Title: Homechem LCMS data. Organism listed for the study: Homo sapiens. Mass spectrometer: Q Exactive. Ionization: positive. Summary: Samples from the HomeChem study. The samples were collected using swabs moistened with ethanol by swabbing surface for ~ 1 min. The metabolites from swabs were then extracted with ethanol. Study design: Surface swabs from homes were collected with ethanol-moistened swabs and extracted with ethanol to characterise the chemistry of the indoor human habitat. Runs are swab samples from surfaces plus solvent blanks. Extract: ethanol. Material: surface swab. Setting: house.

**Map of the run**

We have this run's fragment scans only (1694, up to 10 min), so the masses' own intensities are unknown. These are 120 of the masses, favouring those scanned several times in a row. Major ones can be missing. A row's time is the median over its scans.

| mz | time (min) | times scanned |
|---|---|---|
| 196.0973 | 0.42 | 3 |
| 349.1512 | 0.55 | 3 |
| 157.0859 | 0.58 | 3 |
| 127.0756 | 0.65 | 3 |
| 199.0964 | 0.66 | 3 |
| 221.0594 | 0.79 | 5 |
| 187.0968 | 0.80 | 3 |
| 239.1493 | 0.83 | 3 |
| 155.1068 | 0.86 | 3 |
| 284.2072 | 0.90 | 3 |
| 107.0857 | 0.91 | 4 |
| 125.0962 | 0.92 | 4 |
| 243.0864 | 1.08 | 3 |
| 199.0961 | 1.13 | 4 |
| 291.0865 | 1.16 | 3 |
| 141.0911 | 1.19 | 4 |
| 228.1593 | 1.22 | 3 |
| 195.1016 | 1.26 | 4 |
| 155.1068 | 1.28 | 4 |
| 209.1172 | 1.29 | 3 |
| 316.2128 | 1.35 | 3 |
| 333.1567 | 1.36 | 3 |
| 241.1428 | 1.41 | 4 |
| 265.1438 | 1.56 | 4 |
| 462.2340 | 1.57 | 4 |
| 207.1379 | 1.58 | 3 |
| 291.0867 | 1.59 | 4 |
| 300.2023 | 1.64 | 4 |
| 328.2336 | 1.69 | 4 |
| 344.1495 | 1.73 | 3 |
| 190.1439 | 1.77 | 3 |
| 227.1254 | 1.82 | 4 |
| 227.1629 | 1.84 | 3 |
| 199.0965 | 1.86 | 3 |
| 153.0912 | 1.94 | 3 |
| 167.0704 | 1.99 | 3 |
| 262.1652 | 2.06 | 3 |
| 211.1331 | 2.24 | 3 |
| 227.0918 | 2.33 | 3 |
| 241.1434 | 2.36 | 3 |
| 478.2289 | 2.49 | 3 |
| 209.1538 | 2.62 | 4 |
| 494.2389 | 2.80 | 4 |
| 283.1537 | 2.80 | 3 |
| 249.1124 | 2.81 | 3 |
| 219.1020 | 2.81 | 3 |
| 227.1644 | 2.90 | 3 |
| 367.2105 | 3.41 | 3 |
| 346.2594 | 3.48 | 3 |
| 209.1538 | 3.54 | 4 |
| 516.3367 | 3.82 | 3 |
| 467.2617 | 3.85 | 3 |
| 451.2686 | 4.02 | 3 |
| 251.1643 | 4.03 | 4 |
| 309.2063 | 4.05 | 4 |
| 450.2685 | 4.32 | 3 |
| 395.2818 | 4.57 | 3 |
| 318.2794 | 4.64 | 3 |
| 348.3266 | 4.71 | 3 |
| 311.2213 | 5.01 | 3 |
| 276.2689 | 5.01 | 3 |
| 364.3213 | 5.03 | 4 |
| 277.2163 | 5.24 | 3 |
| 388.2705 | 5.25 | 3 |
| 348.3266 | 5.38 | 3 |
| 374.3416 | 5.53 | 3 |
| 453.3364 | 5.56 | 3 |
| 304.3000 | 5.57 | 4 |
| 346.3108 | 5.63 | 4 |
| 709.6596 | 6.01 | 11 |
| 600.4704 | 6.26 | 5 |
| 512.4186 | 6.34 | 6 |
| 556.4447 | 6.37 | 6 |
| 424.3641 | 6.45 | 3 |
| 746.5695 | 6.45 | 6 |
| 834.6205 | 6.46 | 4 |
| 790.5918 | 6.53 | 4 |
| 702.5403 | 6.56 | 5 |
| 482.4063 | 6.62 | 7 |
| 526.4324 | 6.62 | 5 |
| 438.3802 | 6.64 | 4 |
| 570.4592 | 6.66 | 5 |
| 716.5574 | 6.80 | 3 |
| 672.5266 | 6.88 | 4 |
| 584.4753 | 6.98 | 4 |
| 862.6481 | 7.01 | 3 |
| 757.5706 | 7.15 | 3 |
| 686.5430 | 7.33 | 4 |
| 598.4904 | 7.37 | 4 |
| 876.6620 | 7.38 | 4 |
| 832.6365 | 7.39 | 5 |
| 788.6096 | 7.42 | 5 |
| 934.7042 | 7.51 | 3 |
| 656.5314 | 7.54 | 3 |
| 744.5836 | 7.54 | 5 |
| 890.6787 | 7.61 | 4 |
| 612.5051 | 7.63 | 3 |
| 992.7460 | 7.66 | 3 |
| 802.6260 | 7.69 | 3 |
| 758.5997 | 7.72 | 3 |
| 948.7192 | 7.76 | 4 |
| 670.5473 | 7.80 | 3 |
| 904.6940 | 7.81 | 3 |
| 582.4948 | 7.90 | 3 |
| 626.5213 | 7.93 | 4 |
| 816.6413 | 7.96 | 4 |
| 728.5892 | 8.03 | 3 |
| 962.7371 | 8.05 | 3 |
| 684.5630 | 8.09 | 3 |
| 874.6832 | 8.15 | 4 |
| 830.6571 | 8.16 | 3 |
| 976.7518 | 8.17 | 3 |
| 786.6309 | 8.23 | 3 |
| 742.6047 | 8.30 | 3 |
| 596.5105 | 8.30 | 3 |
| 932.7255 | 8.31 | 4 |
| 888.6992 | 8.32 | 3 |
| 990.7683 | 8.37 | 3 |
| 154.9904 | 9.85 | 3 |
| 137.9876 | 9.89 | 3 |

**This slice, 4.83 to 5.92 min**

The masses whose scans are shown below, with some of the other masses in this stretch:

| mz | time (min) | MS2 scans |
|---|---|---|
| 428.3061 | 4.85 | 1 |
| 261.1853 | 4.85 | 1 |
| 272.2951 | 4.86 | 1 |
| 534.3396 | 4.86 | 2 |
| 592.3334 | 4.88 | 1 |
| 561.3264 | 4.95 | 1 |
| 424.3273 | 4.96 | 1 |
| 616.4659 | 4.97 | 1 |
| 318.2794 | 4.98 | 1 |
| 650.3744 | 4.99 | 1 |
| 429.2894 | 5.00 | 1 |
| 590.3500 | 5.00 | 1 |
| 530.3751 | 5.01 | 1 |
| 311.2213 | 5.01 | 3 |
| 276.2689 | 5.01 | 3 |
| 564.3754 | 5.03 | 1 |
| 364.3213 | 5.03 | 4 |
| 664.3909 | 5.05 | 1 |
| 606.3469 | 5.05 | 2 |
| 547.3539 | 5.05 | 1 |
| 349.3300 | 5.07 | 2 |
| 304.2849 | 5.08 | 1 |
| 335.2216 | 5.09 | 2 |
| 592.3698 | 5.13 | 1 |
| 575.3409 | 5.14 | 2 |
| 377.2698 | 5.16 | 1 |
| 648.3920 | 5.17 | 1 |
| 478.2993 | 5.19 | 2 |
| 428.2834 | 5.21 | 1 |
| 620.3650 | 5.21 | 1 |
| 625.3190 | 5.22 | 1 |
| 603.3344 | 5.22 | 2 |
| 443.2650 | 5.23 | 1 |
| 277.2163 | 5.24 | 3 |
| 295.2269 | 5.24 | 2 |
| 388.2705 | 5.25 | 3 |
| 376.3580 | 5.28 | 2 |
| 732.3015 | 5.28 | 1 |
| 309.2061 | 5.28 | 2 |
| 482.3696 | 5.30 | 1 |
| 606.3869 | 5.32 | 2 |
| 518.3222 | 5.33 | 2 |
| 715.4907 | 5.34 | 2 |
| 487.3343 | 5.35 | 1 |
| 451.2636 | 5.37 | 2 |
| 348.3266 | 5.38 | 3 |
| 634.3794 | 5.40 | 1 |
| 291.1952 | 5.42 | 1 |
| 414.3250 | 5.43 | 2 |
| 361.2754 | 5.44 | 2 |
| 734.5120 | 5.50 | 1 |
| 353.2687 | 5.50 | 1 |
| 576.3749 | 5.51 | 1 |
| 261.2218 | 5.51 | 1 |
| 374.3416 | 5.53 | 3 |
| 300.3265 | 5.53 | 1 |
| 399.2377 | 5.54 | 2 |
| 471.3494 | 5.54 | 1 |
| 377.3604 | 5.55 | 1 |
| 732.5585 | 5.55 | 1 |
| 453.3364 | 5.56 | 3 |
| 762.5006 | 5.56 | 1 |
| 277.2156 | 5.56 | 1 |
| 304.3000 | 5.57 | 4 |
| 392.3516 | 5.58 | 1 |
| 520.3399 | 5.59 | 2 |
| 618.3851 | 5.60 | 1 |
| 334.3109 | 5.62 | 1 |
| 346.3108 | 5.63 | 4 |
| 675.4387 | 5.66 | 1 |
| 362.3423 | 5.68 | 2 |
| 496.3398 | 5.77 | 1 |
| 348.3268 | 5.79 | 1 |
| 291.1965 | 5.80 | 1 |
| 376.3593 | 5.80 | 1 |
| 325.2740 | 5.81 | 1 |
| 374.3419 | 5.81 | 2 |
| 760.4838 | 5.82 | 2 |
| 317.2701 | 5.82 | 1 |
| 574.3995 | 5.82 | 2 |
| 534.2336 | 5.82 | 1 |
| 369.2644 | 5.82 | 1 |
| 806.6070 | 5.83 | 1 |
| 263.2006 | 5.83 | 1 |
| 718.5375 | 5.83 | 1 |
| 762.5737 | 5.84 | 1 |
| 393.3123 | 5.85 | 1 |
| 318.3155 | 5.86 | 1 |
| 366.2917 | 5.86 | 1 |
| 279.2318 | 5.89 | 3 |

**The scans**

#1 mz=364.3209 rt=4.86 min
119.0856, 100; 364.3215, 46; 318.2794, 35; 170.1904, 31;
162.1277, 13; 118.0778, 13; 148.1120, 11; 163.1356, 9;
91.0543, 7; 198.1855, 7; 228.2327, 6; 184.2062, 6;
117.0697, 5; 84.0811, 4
Ion formula C23H42NO2+; adduct and structure open.

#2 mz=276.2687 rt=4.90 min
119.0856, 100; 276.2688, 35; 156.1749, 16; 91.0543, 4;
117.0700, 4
Ion formula C19H34N+; adduct and structure open.

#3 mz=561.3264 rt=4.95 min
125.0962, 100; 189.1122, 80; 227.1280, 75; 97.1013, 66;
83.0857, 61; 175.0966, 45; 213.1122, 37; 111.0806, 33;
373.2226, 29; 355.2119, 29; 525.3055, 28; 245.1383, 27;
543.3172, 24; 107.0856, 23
Neutral losses: 2 H2O to 525.3055. Best ion formula, uncertain: C28H49O11+.

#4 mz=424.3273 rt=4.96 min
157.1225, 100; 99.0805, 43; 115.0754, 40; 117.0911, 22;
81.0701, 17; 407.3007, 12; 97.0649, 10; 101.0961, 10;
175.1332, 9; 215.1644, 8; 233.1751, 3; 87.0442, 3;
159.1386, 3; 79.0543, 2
Neutral losses: NH3 to 407.3007. [M+NH4]+ of C21H42O7; best candidate, uncertain: C=CCOCC(C)OCC(C)OCC(C)OCC(C)OCC(C)OCC(C)O.
Structure candidates for C21H42O7 [M+NH4]+, most likely first: 63% C=CCOCC(C)OCC(C)OCC(C)OCC(C)OCC(C)OCC(C)O | 37% none of these

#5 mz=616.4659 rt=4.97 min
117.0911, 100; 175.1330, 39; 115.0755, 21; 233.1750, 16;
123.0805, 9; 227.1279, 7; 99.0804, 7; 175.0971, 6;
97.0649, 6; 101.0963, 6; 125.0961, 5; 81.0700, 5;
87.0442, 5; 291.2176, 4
[M+NH4]+ of C30H62O11; best candidate, uncertain: PPG (10), CC(O)COC(C)COC(C)COC(C)COC(C)COC(C)COC(C)COC(C)COC(C)COC(C)CO.
Structure candidates for C30H62O11 [M+NH4]+, most likely first: 68% PPG (10), CC(O)COC(C)COC(C)COC(C)COC(C)COC(C)COC(C)COC(C)COC(C)COC(C)CO | 7% CC(O)COC(C)COC(C)COC(C)COC(C)COCC(C)OCC(C)OCC(C)OCC(C)OCC(C)O | 25% none of these

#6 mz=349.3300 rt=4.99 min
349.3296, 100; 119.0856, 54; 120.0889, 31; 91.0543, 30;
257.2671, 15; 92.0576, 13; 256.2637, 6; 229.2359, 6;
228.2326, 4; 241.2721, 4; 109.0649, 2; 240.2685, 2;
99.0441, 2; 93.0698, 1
Ion C23H42NO+, likely [M]+ of C23H42NO; structure open. Likely class: Benzene and substituted derivatives. What was isolated is the M+1 isotope of that ion.

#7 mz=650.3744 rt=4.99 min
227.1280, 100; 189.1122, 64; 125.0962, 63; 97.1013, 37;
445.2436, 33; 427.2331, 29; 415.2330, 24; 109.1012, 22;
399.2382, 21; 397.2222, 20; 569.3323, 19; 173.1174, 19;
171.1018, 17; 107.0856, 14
Best ion formula, uncertain: C31H56NO13+.

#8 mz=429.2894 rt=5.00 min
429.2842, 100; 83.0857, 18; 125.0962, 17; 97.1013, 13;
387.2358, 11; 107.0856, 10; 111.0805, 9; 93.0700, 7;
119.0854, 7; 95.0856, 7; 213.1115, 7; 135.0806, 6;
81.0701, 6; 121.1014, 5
Low-mass fragments fit 125.0962 C8H13O+, 111.0805 C7H11O+, 107.0856 C8H11+, 97.1013 C7H13+, 83.0857 C6H11+.

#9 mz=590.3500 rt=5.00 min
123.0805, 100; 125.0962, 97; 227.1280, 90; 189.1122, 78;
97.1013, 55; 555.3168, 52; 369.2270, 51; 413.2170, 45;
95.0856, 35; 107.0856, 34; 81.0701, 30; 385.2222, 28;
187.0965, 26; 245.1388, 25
Low-mass fragments fit 125.0962 C8H13O+, 123.0805 C8H11O+, 107.0856 C8H11+, 97.1013 C7H13+, 95.0856 C7H11+.

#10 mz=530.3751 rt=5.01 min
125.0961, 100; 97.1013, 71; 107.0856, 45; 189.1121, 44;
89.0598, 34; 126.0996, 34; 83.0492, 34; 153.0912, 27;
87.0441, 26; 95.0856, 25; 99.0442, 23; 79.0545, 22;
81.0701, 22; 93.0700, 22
Low-mass fragments fit 125.0961 C8H13O+, 107.0856 C8H11+, 97.1013 C7H13+, 89.0598 C4H9O2+, 83.0492 C5H7O+.

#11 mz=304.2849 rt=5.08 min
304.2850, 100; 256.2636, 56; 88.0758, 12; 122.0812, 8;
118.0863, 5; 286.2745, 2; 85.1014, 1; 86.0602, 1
Ion formula C17H38NO3+; adduct and structure open.

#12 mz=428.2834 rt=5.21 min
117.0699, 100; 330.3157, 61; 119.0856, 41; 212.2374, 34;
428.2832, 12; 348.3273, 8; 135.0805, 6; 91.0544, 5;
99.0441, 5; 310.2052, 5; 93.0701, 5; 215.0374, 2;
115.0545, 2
Formula C23H41NO4S ([M+H]+), rings plus double bonds: 4. No structure assigned.

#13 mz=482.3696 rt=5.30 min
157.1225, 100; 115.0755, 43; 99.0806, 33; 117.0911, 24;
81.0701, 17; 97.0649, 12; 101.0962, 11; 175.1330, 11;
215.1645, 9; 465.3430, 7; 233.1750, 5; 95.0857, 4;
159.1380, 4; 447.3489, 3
Ion C24H52NO8+, likely [M+NH4]+ of C24H48O8; structure open.
Structure candidates for C24H48O8 [M+NH4]+, most likely first: 16% C=CCOCC(C)OCC(C)OCC(C)OCC(C)OCC(C)OCC(C)OCC(C)O (in silico) | 5% 1,5,9,13,17,21,25,29-octaoxacyclodotriacontane, C1COCCCOCCCOCCCOCCCOCCCOCCCOCCCOC1 | 5% CCC(C)(C)C(=O)OCCCOCCCOCCCOCCCOCCCOCCCO | 74% none of these

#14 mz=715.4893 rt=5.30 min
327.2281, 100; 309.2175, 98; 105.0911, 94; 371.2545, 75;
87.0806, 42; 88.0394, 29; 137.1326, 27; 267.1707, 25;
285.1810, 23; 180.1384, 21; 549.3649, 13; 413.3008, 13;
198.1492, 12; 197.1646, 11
Low-mass fragments fit 137.1326 C10H17+, 105.0911 C5H13O2+, 88.0394 C3H6NO2+, 87.0806 C5H11O+. Formula candidates: C41H67N2O8+ 0.33.

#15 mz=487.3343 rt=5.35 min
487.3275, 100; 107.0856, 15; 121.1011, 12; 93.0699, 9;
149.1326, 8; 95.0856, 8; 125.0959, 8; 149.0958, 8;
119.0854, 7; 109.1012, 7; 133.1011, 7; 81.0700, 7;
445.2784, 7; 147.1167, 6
Low-mass fragments fit 149.1326 C11H17+, 121.1011 C9H13+, 107.0856 C8H11+, 95.0856 C7H11+, 93.0699 C7H9+. Formula candidates: C30H48O3P+ 0.09.

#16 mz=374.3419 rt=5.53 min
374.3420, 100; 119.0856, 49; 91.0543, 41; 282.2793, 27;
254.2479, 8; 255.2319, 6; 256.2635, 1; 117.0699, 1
Ion C25H44NO+, likely [M+H]+ of C25H43NO; structure open.
Structure candidates for C25H43NO [M+H]+, most likely first: 18% CCCCCCCCCCCCCCCC(=O)NC(C)Cc1ccccc1 (in silico) | 3% CCCCCCCCCCCCCCCC(=O)NCC(C)c1ccccc1 (in silico) | 79% none of these

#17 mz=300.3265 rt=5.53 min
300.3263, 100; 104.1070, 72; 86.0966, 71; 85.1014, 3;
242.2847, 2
Ion formula C19H42NO+; adduct and structure open.

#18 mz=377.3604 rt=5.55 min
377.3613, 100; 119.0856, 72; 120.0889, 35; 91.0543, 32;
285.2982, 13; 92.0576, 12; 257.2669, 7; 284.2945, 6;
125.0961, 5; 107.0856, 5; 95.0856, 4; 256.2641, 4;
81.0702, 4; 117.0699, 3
Low-mass fragments fit 125.0961 C8H13O+, 119.0856 C9H11+, 107.0856 C8H11+, 95.0856 C7H11+, 91.0543 C7H7+.

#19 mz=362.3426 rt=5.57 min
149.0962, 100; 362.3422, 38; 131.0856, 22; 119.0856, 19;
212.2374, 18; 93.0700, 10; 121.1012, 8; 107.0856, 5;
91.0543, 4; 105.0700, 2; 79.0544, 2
Ion formula C24H44NO+; adduct and structure open.

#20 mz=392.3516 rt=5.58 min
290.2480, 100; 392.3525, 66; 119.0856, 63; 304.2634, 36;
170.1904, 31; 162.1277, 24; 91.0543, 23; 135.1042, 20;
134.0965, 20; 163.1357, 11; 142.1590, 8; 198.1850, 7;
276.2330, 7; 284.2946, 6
Ion formula C25H46NO2+; adduct and structure open.

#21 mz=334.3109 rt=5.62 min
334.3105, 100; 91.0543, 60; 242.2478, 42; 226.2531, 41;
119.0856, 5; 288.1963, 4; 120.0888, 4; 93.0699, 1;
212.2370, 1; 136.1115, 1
Ion formula C22H40NO+; adduct and structure open.

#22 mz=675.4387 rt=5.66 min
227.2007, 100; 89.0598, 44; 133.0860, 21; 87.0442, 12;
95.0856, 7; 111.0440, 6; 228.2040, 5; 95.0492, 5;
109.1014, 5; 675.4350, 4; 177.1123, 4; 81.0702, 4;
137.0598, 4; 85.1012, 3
Low-mass fragments fit 133.0860 C6H13O3+, 111.0440 C6H7O2+, 95.0856 C7H11+, 89.0598 C4H9O2+, 87.0442 C4H7O2+.

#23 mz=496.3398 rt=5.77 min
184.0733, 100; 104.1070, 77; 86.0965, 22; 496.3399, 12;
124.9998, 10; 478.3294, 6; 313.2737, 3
Fragments are those of a lysophosphatidylcholine. Mass fits LPC 16:0, C24H50NO7P, as [M+H]+.

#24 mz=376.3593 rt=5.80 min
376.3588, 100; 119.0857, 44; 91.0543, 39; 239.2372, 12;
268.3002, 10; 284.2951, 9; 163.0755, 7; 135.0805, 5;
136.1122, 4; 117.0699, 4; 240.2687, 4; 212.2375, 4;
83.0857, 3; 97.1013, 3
Ion formula C25H46NO+; adduct and structure open.

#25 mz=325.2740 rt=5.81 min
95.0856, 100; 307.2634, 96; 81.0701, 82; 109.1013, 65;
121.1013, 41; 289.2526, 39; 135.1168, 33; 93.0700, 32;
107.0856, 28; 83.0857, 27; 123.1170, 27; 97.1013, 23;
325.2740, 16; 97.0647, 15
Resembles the [M+H]+ spectrum of FA 20:2 (m/z 309.2788); the precursor differs by +O. 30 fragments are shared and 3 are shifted. So [M+H]+ of C20H36O3. Reads as an extra oxygen (hydroxylated or oxidized form). The formula is firmer than the structure.

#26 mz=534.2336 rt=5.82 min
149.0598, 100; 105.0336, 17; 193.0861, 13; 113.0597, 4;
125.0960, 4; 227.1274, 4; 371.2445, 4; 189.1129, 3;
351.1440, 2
Ion C27H36NO10+, likely [M+NH4]+ of C27H32O10; structure open. Likely class: Benzene and substituted derivatives.
Structure candidates for C27H32O10 [M+NH4]+, most likely first: 17% O=C(CCCC(=O)OCCOCCOC(=O)c1ccccc1)OCCOCCOC(=O)c1ccccc1 (in silico) | 3% CC(CC(=O)OCCOCCOC(=O)c1ccccc1)C(=O)OCCOCCOC(=O)c1ccccc1 (in silico) | 80% none of these

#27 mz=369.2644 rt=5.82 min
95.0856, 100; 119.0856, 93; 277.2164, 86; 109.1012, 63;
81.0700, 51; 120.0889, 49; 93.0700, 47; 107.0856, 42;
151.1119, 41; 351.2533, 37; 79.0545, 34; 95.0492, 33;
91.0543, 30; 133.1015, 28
Level 3: related to MG 18:2, with +O -H2 (+13.9793 Da). (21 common, 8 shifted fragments) Ion C21H37O5+, neutral C21H36O5. The link is tentative.

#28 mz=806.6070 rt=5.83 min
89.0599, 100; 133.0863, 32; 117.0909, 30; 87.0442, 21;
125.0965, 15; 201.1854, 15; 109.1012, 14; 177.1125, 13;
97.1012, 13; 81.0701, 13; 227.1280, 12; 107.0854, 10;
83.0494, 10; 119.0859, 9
Best ion formula, uncertain: C47H85NO7P+.

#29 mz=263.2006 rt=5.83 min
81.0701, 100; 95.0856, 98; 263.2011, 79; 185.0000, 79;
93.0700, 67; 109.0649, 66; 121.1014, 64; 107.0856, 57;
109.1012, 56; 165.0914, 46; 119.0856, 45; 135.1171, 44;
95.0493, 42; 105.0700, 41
Ion formula C17H27O2+; adduct and structure open.

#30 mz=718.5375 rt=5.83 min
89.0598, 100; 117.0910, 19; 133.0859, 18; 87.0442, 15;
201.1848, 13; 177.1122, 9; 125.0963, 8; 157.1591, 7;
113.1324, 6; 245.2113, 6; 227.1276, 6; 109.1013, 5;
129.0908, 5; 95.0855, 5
Best ion formula, uncertain: C39H77NO8P+.

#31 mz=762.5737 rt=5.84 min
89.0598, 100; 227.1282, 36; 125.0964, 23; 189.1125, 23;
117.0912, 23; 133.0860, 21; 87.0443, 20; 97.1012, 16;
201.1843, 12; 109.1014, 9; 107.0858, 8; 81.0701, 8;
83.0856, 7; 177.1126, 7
Low-mass fragments fit 133.0860 C6H13O3+, 125.0964 C8H13O+, 117.0912 C6H13O2+, 89.0598 C4H9O2+, 87.0443 C4H7O2+.

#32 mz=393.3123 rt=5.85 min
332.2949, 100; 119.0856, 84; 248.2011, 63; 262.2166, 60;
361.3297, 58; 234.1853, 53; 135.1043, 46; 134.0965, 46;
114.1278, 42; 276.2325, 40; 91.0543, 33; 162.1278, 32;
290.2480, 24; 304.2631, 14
Low-mass fragments fit 162.1278 C11H16N+, 134.0965 C9H12N+, 119.0856 C9H11+, 114.1278 C7H16N+, 91.0543 C7H7+. Formula candidates: C23H41N2O3+ 0.46.

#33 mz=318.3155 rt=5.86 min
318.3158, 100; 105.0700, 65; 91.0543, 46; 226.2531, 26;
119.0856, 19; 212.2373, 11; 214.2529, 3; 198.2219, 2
Ion formula C22H40N+; adduct and structure open.

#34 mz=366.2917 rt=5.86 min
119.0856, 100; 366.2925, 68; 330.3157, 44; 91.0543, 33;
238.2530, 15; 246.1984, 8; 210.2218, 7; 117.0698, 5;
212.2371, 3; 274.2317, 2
Neutral losses: HCl to 330.3157. Ion C23H41ClN+, likely [M+H]+ of C23H40ClN; structure open.

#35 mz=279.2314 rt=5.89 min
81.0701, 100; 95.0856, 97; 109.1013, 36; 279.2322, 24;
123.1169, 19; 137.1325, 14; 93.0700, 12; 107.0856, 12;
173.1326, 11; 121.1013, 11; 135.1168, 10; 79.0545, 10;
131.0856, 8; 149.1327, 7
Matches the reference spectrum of FA 18:3: C18H30O2, ion [M+H]+.

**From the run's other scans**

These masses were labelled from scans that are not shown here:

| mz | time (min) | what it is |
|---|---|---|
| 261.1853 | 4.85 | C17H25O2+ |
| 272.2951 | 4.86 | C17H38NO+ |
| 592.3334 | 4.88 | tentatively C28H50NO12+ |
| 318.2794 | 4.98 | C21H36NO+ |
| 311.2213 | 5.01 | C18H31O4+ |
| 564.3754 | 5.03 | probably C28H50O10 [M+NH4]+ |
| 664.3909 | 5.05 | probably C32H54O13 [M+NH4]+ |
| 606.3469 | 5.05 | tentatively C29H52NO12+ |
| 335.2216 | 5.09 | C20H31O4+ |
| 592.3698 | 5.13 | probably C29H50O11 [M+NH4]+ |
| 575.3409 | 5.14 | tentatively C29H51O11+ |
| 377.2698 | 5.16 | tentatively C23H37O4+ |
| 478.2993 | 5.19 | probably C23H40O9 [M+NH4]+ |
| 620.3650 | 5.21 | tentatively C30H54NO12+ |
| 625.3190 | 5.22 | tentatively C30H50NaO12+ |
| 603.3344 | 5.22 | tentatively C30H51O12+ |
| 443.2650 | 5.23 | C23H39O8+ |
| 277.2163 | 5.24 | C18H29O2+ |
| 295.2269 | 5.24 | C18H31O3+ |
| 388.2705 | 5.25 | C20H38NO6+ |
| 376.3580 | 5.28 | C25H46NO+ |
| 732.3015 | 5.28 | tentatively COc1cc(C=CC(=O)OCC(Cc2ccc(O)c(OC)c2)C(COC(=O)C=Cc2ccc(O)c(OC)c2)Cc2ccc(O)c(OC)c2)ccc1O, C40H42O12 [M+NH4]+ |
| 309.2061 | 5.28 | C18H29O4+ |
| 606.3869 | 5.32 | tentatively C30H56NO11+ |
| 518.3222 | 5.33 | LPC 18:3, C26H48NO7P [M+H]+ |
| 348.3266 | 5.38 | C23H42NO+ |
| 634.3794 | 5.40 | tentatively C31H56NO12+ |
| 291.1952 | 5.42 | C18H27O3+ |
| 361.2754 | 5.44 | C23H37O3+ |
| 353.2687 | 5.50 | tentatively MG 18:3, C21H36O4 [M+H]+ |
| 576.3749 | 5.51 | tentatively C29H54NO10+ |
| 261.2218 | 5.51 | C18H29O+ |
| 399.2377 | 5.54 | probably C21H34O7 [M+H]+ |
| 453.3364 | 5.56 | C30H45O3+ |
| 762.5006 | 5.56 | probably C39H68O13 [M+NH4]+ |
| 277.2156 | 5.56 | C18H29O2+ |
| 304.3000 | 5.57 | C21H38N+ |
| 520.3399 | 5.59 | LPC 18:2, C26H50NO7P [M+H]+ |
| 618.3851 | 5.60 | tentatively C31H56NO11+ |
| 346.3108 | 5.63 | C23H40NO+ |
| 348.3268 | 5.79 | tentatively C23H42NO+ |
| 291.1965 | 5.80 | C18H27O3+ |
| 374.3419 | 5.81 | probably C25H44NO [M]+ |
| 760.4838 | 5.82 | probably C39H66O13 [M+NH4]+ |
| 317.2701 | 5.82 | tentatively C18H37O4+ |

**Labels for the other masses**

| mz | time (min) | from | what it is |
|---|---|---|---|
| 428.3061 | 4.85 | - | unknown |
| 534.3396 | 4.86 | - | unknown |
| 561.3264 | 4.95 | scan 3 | tentatively C28H49O11+ |
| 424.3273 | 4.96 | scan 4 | tentatively C=CCOCC(C)OCC(C)OCC(C)OCC(C)OCC(C)OCC(C)O, C21H42O7 [M+NH4]+, usually a lab contaminant |
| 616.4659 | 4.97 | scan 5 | tentatively PPG (10), C30H62O11 [M+NH4]+, usually a lab contaminant |
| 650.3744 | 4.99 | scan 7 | tentatively C31H56NO13+ |
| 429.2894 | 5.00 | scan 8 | unknown |
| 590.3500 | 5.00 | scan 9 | unknown |
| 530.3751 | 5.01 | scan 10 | unknown |
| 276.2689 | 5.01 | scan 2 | C19H34N+ |
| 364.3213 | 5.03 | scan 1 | C23H42NO2+ |
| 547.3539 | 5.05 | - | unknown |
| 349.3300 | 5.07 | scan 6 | perhaps an isotope peak of C23H42NO+ |
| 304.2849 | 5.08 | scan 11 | C17H38NO3+ |
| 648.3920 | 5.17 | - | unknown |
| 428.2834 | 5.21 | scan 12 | probably C23H41NO4S [M+H]+ |
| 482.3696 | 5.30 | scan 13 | probably C24H48O8 [M+NH4]+ |
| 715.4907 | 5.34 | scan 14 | unknown |
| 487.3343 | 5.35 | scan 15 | unknown |
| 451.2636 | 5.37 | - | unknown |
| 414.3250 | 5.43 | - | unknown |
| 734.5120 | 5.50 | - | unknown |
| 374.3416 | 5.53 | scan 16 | probably C25H43NO [M+H]+ |
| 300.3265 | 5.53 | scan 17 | C19H42NO+ |
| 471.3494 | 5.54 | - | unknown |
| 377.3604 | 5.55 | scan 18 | unknown |
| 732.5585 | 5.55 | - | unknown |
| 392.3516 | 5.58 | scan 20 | C25H46NO2+ |
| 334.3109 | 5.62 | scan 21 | C22H40NO+ |
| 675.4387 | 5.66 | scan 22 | unknown |
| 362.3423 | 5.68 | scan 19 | C24H44NO+ |
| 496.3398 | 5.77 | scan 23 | LPC 16:0, C24H50NO7P [M+H]+ |
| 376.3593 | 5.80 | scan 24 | C25H46NO+ |
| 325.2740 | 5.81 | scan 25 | probably C20H36O3 [M+H]+ |
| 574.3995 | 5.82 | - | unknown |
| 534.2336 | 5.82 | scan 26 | probably C27H32O10 [M+NH4]+ |
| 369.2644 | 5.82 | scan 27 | C21H37O5+ |
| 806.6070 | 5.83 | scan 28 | tentatively C47H85NO7P+ |
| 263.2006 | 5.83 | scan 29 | C17H27O2+ |
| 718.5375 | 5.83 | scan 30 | tentatively C39H77NO8P+ |
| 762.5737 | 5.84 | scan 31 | unknown |
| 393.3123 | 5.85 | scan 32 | unknown |
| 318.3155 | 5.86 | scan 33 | C22H40N+ |
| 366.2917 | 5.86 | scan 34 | probably C23H40ClN [M+H]+ |
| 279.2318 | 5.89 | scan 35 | putatively FA 18:3, C18H30O2 [M+H]+ |